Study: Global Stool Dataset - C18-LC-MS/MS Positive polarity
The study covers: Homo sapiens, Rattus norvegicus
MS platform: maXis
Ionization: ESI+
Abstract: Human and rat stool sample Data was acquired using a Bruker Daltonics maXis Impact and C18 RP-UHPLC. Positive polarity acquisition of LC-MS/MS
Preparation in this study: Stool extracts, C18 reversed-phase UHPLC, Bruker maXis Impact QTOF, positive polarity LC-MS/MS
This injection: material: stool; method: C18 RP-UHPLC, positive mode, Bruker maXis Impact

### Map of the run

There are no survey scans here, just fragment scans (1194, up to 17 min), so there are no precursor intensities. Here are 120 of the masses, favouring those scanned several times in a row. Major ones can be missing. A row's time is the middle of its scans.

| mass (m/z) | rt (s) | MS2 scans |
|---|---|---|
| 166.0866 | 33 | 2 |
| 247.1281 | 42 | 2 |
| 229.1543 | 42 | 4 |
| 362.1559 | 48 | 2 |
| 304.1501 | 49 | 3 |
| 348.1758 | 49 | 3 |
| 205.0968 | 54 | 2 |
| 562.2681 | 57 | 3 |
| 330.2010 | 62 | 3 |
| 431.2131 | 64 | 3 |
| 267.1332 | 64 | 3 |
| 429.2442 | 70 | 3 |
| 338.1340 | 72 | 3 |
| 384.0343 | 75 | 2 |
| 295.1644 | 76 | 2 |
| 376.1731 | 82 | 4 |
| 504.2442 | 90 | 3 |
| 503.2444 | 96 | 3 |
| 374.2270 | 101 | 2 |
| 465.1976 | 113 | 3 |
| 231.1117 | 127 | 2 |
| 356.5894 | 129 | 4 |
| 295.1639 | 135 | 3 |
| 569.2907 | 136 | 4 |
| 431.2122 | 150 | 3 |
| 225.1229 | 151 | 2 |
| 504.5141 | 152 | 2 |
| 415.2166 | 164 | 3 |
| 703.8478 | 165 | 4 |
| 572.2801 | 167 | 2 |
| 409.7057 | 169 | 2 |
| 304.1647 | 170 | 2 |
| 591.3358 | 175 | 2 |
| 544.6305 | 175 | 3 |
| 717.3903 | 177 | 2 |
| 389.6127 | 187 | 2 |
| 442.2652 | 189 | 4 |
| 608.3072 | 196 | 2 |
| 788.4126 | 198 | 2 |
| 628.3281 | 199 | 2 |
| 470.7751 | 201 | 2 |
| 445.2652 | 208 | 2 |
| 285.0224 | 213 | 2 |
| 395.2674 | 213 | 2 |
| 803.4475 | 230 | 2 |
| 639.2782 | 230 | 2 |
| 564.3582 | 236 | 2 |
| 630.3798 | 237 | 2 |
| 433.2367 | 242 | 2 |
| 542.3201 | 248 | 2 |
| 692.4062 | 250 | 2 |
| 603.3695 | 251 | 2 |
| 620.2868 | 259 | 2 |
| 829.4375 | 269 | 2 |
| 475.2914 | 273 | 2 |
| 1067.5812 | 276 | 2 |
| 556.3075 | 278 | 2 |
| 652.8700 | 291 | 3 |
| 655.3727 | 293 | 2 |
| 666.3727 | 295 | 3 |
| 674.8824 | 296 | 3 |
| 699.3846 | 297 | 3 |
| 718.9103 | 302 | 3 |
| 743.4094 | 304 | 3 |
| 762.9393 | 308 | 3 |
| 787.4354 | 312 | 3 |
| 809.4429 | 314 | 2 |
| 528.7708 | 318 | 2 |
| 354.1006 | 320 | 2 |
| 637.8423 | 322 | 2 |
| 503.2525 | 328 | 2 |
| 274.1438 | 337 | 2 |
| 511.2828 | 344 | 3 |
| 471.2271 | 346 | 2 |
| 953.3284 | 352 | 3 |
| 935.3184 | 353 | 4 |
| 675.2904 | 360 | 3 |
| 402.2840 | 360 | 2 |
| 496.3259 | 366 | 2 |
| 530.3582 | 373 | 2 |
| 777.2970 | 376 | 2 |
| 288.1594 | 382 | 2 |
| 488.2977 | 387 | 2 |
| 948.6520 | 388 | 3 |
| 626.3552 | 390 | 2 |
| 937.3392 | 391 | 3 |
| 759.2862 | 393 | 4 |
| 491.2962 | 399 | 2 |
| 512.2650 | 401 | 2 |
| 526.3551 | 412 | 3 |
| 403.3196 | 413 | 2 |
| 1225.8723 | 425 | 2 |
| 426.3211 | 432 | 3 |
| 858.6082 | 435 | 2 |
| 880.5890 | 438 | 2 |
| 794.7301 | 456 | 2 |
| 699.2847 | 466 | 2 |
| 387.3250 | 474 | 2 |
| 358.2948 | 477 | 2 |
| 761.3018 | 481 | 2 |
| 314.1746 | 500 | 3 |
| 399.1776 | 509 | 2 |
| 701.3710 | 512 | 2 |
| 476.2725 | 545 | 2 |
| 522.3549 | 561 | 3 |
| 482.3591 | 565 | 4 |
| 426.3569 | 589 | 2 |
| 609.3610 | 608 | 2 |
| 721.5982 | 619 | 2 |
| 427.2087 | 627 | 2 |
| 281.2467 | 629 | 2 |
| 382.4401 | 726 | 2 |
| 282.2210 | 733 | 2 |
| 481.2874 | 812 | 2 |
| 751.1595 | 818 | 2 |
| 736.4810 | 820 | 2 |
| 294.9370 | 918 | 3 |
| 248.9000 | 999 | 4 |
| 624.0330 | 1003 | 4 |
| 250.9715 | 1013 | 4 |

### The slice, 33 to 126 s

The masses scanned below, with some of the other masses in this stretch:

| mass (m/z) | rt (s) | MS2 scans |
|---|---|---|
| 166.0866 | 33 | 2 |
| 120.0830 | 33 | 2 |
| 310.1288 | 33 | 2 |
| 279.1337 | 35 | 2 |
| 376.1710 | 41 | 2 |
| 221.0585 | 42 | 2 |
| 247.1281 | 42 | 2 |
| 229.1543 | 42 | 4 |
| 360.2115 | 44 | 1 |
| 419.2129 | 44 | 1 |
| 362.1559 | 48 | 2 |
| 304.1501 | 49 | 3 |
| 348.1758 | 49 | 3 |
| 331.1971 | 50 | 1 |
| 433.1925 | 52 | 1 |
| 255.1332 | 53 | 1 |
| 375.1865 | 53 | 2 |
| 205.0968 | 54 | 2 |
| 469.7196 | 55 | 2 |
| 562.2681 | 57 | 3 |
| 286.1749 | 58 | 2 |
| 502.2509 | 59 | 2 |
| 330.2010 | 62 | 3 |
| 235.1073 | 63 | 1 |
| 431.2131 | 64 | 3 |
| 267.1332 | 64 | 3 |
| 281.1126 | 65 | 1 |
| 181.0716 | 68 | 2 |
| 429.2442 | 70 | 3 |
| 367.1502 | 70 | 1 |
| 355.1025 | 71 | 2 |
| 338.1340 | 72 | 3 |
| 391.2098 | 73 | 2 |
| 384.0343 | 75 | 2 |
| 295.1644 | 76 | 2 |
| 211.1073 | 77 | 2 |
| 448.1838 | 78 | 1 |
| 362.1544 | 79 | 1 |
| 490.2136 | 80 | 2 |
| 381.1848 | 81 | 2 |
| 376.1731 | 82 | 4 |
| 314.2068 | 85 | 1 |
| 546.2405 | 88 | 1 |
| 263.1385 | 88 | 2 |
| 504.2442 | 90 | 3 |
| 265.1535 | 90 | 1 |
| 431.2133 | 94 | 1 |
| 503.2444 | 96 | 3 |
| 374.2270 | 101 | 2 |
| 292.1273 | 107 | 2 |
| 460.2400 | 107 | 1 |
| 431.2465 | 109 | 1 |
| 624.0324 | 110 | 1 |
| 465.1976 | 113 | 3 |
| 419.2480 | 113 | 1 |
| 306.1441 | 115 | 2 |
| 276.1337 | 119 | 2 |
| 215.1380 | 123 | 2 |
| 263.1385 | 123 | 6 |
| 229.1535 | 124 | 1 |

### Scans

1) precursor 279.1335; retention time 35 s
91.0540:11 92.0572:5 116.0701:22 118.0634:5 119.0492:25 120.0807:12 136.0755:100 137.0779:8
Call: Formula C14H18N2O4, ion [M+H]+. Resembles tyrosyl-proline (O=C(C(N)Cc1ccc(O)cc1)N1CCCC1C(=O)O) but not peak for peak; possibly an isomer. Belongs to Organic acids and derivatives / Carboxylic acids and derivatives.
Annotated peaks:
91.0540 C7H7+
116.0701 C5H10NO2+
119.0492 C8H7O+
120.0807 C8H10N+
136.0755 C8H10NO+

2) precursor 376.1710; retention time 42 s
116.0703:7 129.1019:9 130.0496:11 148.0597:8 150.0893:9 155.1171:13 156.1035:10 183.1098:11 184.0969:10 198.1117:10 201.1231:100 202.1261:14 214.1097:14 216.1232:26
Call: Likely formula C15H25N3O8 ([M+H]+, ion C15H26N3O8+). Estimated probability 0.92.
Structure candidates for C15H25N3O8 [M+H]+, most likely first:
Val-Glu-Glu, CC(C)C(N)C(=O)NC(CCC(=O)O)C(=O)NC(CCC(=O)O)C(=O)O (4%)
Asp-Leu-Glu, CC(C)CC(NC(=O)C(N)CC(=O)O)C(=O)NC(CCC(=O)O)C(=O)O (4%)
Asp-Ile-Glu, CCC(C)C(NC(=O)C(N)CC(=O)O)C(=O)NC(CCC(=O)O)C(=O)O (3%)
none of these (89%)
Annotated peaks:
116.0703 C5H10NO2+
129.1019 C6H13N2O+
130.0496 C5H8NO3+
148.0597 C5H10NO4+
155.1171 C8H15N2O+
184.0969 C9H14NO3+
198.1117 C10H16NO3+
201.1231 C9H17N2O3+
214.1097 C13H14N2O+•
216.1232 C10H18NO4+

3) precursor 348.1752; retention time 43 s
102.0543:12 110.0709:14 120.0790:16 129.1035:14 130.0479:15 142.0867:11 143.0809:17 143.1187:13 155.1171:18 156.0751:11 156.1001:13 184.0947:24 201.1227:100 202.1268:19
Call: Best ion formula, uncertain: C14H26N3O7+. A better scan would help confirm this. Estimated probability 0.60.
Annotated peaks:
102.0543 C4H8NO2+
110.0709 C5H8N3+
142.0867 C7H12NO2+
143.0809 C6H11N2O2+
155.1171 C8H15N2O+
156.0751 C6H10N3O2+
201.1227 C9H17N2O3+

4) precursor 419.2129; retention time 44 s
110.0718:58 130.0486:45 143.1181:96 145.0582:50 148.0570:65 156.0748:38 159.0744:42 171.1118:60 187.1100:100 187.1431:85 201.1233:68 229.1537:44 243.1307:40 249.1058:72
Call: By mass alone: 143.1181 C7H15N2O+.

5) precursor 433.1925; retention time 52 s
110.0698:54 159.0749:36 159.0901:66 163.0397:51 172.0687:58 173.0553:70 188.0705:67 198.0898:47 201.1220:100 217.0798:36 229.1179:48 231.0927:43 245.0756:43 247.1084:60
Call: No annotation.

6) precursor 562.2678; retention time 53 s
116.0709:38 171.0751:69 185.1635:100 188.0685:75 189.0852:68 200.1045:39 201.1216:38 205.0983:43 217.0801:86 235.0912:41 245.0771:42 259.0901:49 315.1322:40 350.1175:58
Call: By mass alone: 116.0709 C5H10NO2+.

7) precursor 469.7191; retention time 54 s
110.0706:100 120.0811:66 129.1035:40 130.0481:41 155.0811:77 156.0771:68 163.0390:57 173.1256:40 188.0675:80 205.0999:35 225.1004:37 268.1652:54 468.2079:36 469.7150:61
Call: By mass alone: 120.0811 C8H10N+. Commonly read as 120.0811 (phenylalanine immonium), though other structures fit.

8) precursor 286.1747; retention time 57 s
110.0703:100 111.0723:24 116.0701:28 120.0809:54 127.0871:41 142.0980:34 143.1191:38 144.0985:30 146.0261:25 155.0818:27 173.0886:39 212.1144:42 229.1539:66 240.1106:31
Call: By mass alone: 127.0871 C6H11N2O+, 120.0809 C8H10N+, 116.0701 C5H10NO2+. Commonly read as 120.0809 (phenylalanine immonium), though other structures fit. Candidate ion formulas, none certain: C13H24N3O4+ 0.09.

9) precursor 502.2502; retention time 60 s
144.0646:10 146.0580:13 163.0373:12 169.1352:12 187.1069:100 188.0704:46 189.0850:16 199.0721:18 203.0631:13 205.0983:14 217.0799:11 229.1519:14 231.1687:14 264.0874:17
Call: By mass alone: 144.0646 C6H10NO3+.

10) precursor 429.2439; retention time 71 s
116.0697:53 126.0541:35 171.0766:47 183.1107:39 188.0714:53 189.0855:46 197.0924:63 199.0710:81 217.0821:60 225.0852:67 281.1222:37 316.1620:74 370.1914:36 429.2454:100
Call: By mass alone: 116.0697 C5H10NO2+.

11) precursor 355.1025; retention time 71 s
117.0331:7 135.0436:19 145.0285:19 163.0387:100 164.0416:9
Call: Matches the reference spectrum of Chlorogenic Acid. Formula C16H18O9, ion [M+H]+, structure O=C(C=Cc1ccc(O)c(O)c1)OC1CC(O)(C(=O)O)CC(O)C1O. Alternative with the same formula: Cryptochlorogenic acid (O=C(C=Cc1ccc(O)c(O)c1)OC1C(O)CC(O)(C(=O)O)CC1O).
Annotated peaks:
117.0331 C8H5O+
135.0436 C8H7O2+
145.0285 C9H5O2+
163.0387 C9H7O3+

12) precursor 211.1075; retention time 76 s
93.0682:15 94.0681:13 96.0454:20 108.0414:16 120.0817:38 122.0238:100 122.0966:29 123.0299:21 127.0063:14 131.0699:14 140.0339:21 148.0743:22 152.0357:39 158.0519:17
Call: Likely formula C10H14N2O3 ([M+H]+, ion C10H15N2O3+).

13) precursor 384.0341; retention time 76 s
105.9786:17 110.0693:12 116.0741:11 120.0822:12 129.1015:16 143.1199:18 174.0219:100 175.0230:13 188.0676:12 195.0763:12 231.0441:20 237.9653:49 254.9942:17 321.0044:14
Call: Not annotated.

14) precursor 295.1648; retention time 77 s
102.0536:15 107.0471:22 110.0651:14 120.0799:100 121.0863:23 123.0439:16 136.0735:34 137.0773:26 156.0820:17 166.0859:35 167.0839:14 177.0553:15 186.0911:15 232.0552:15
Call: Likely formula C15H22N2O4 ([M+H]+, ion C15H23N2O4+). A better scan would help confirm this. Estimated probability 0.83.
Annotated peaks:
102.0536 C4H8NO2+
120.0799 C8H10N+
121.0863 C5H13O3+
123.0439 C7H7O2+
166.0859 C9H12NO2+
167.0839 C13H11+
177.0553 C10H9O3+
186.0911 C12H12NO+

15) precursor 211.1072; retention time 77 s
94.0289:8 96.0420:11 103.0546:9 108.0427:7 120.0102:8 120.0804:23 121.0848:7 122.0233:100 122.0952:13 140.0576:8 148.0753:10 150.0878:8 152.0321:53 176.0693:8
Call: Likely formula C10H14N2O3 ([M+H]+, ion C10H15N2O3+). Estimated probability 0.79.
Annotated peaks:
94.0289 C5H4NO+
103.0546 C8H7+
120.0804 C8H10N+
122.0233 C6H4NO2+
122.0952 C8H12N+
148.0753 C9H10NO+
176.0693 C10H10NO2+

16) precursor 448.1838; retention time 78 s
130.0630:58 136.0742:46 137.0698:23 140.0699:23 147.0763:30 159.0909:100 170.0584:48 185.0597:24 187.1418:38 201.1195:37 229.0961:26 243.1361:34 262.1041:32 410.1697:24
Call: By mass alone: 159.0909 C10H11N2+. Commonly read as 159.0909 (tryptophan immonium), though other structures fit.

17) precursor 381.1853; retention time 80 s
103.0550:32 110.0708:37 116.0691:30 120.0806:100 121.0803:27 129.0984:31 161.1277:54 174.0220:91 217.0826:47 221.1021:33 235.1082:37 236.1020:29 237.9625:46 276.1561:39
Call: By mass alone: 120.0806 C8H10N+, 116.0691 C5H10NO2+, 103.0550 C8H7+. Commonly read as 120.0806 (phenylalanine immonium), though other structures fit.

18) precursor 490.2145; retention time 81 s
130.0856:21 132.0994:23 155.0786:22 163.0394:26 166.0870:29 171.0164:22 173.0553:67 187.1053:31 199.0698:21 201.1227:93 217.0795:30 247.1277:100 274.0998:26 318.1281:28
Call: No annotation.

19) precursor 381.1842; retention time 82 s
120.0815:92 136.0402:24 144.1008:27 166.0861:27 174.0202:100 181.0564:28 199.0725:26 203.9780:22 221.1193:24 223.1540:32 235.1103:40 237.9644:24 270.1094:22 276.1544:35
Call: By mass alone: 120.0815 C8H10N+. Commonly read as 120.0815 (phenylalanine immonium), though other structures fit.

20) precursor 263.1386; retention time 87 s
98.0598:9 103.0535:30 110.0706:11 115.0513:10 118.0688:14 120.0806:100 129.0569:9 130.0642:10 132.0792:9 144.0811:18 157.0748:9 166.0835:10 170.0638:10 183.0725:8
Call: Best ion formula, uncertain: C14H19N2O3+. Estimated probability 0.54. Likely class: Carboxylic acids and derivatives.
Annotated peaks:
98.0598 C5H8NO+
103.0535 C8H7+
120.0806 C8H10N+
130.0642 C9H8N+
132.0792 C9H10N+
144.0811 C10H10N+
157.0748 C10H9N2+

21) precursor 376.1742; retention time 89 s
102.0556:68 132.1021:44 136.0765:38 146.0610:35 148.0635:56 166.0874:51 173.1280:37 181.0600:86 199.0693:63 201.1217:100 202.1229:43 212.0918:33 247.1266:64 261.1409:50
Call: By mass alone: 132.1021 C6H14NO2+, 102.0556 C4H8NO2+.

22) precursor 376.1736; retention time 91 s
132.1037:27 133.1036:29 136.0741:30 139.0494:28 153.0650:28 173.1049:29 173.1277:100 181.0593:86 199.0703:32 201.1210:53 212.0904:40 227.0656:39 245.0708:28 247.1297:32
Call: Losses from the precursor: C5H7NO3 to 247.1297. By mass alone: 139.0494 C6H7N2O2+.

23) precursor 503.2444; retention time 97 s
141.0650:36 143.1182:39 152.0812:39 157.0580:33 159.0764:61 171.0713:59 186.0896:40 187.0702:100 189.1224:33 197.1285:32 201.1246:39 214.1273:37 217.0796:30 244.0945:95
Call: By mass alone: 143.1182 C7H15N2O+, 141.0650 C6H9N2O2+.

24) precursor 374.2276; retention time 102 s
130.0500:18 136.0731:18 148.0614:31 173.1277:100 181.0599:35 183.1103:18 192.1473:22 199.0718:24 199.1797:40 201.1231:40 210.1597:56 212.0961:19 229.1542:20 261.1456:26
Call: By mass alone: 130.0500 C5H8NO3+. Candidate ion formulas, none certain: C17H32N3O6+ 0.14.

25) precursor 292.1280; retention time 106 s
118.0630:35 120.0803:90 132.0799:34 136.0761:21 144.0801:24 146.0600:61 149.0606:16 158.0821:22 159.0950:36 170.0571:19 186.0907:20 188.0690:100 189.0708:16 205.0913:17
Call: Best ion formula, uncertain: C14H18N3O4+. Estimated probability 0.52.
Structure candidates, most likely first:
NC(CO)C(=O)NC(Cc1c[nH]c2ccccc12)C(=O)O as [M+H]+ (23%)
2-(ethenoxycarbonylamino)-3-(1H-indol-3-yl)propanoic acid, C=COC(=O)NC(Cc1c[nH]c2ccccc12)C(=O)O as [M+NH4]+ (3%)
none of these (74%)
Annotated peaks:
120.0803 C8H10N+
132.0799 C9H10N+
136.0761 C8H10NO+
144.0801 C10H10N+
146.0600 C9H8NO+
158.0821 C10H10N2+•
170.0571 C8H10O4+•
186.0907 C12H12NO+
188.0690 C11H10NO2+

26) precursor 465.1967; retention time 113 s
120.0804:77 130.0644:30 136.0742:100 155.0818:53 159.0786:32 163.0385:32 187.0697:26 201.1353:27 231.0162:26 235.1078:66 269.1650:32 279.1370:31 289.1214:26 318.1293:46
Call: By mass alone: 130.0644 C9H8N+, 120.0804 C8H10N+. Commonly read as 130.0644 (indole methylene), 120.0804 (phenylalanine immonium), though other structures fit.

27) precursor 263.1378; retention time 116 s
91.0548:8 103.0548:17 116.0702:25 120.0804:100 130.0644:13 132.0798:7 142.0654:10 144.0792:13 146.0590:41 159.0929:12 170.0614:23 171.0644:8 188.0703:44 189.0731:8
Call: Likely formula C14H18N2O3 ([M+H]+, ion C14H19N2O3+). Estimated probability 0.80. Likely class: Carboxylic acids and derivatives.
Annotated peaks:
91.0548 C7H7+
103.0548 C8H7+
116.0702 C5H10NO2+
120.0804 C8H10N+
130.0644 C9H8N+
132.0798 C9H10N+
142.0654 C10H8N+
144.0792 C10H10N+
146.0590 C9H8NO+
188.0703 C11H10NO2+

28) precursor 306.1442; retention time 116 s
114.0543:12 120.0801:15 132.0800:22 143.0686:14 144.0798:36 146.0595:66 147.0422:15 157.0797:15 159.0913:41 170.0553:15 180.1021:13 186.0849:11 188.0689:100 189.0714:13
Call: Best ion formula, uncertain: C15H20N3O4+. Estimated probability 0.64. Likely class: Carboxylic acids and derivatives.
Structure candidates, most likely first:
Thr-Trp, CC(O)C(N)C(=O)NC(Cc1c[nH]c2ccccc12)C(=O)O as [M+H]+ (16%)
3-(1H-indol-3-yl)-2-(4-oxobutanoylamino)propanoic acid, O=CCCC(=O)NC(Cc1c[nH]c2ccccc12)C(=O)O as [M+NH4]+ (4%)
NC(Cc1c[nH]c2ccccc12)C(=O)NC(CCO)C(=O)O as [M+H]+ (3%)
none of these (77%)
Annotated peaks:
114.0543 C5H8NO2+
120.0801 C8H10N+
132.0800 C9H10N+
144.0798 C10H10N+
146.0595 C9H8NO+
147.0422 C7H5N3O+•
159.0913 C10H11N2+
170.0553 C6H8N3O3+
180.1021 C10H14NO2+
188.0689 C11H10NO2+

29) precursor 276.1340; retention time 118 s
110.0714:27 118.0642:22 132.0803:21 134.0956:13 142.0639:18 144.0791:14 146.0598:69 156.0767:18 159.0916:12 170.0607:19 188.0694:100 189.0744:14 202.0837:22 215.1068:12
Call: [M+H]+ of C14H17N3O3; a weak lead is Alanyl-tryptophan, CC(N)C(=O)NC(Cc1c[nH]c2ccccc12)C(=O)O or something close to it. Estimated probability 0.67. Likely class: Carboxylic acids and derivatives.
Annotated peaks:
110.0714 C5H8N3+
118.0642 C8H8N+
132.0803 C9H10N+
134.0956 C9H12N+
142.0639 C10H8N+
144.0791 C10H10N+
146.0598 C9H8NO+
156.0767 C6H10N3O2+
159.0916 C10H11N2+
170.0607 C11H8NO+
188.0694 C11H10NO2+

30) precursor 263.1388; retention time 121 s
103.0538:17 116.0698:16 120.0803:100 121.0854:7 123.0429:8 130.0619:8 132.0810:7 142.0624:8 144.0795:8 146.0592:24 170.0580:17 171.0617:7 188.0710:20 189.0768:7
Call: Best ion formula, uncertain: C14H19N2O3+. Estimated probability 0.54.
Annotated peaks:
103.0538 C8H7+
116.0698 C5H10NO2+
120.0803 C8H10N+
123.0429 C7H7O2+
132.0810 C9H10N+
144.0795 C10H10N+
146.0592 C9H8NO+
188.0710 C11H10NO2+

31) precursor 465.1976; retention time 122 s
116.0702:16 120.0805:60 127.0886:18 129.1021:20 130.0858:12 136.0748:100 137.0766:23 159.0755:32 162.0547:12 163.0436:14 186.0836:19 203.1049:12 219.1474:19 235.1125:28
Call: By mass alone: 159.0755 C6H11N2O3+, 120.0805 C8H10N+, 116.0702 C5H10NO2+. Commonly read as 120.0805 (phenylalanine immonium), though other structures fit.

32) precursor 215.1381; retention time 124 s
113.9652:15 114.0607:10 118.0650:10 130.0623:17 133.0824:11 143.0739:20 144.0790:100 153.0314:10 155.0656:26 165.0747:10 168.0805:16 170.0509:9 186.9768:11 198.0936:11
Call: Unassigned.

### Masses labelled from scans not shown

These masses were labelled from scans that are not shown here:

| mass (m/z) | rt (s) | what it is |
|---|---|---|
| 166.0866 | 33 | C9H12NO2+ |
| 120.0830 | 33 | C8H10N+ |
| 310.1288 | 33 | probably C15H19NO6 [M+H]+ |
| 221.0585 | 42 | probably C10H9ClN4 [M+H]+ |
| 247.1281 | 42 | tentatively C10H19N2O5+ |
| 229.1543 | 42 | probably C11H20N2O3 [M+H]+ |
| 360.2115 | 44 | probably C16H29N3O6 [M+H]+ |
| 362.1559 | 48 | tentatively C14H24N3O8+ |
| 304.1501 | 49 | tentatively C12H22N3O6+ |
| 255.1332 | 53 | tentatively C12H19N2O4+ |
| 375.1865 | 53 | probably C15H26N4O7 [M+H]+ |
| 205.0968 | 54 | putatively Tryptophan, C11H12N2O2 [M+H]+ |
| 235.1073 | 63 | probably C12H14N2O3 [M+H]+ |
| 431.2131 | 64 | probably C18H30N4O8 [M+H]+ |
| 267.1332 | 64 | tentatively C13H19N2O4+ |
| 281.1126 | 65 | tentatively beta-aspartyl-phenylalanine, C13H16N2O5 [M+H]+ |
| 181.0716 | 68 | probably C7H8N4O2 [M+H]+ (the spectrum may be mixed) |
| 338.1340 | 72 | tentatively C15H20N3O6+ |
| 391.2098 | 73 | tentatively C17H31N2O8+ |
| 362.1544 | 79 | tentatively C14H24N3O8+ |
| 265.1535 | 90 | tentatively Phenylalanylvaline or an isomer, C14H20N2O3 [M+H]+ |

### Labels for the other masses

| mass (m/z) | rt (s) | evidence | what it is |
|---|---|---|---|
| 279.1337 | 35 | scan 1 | tentatively tyrosyl-proline or an isomer, C14H18N2O4 [M+H]+ |
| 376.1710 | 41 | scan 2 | probably C15H25N3O8 [M+H]+ |
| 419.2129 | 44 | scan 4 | unassigned |
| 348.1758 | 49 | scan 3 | tentatively C14H26N3O7+ |
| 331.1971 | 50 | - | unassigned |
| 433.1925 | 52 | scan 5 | unassigned |
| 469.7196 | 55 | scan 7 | unassigned |
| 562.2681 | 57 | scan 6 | unassigned |
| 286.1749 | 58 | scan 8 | unassigned |
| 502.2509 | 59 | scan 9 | unassigned |
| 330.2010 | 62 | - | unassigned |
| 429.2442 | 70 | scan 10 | unassigned |
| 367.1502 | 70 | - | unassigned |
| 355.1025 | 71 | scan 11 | putatively Chlorogenic Acid or an isomer, C16H18O9 [M+H]+ |
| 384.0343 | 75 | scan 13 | unassigned |
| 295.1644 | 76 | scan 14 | probably C15H22N2O4 [M+H]+ |
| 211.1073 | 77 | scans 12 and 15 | probably C10H14N2O3 [M+H]+ |
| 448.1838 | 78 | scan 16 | unassigned |
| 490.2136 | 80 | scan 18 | unassigned |
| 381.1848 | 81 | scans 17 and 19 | unassigned |
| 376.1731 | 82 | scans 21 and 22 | unassigned |
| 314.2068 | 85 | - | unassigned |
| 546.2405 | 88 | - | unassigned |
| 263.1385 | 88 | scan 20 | tentatively C14H19N2O3+ |
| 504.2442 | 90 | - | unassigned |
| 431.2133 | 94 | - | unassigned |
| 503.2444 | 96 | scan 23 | unassigned |
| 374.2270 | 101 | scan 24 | unassigned |
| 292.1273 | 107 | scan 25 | tentatively C14H18N3O4+ |
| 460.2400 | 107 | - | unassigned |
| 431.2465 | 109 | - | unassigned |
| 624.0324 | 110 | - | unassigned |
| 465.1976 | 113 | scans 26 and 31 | unassigned |
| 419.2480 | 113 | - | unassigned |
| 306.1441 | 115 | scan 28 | tentatively C15H20N3O4+ |
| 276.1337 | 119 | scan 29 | tentatively Alanyl-tryptophan or an isomer, C14H17N3O3 [M+H]+ |
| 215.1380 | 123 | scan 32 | unassigned |
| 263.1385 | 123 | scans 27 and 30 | probably C14H18N2O3 [M+H]+ |
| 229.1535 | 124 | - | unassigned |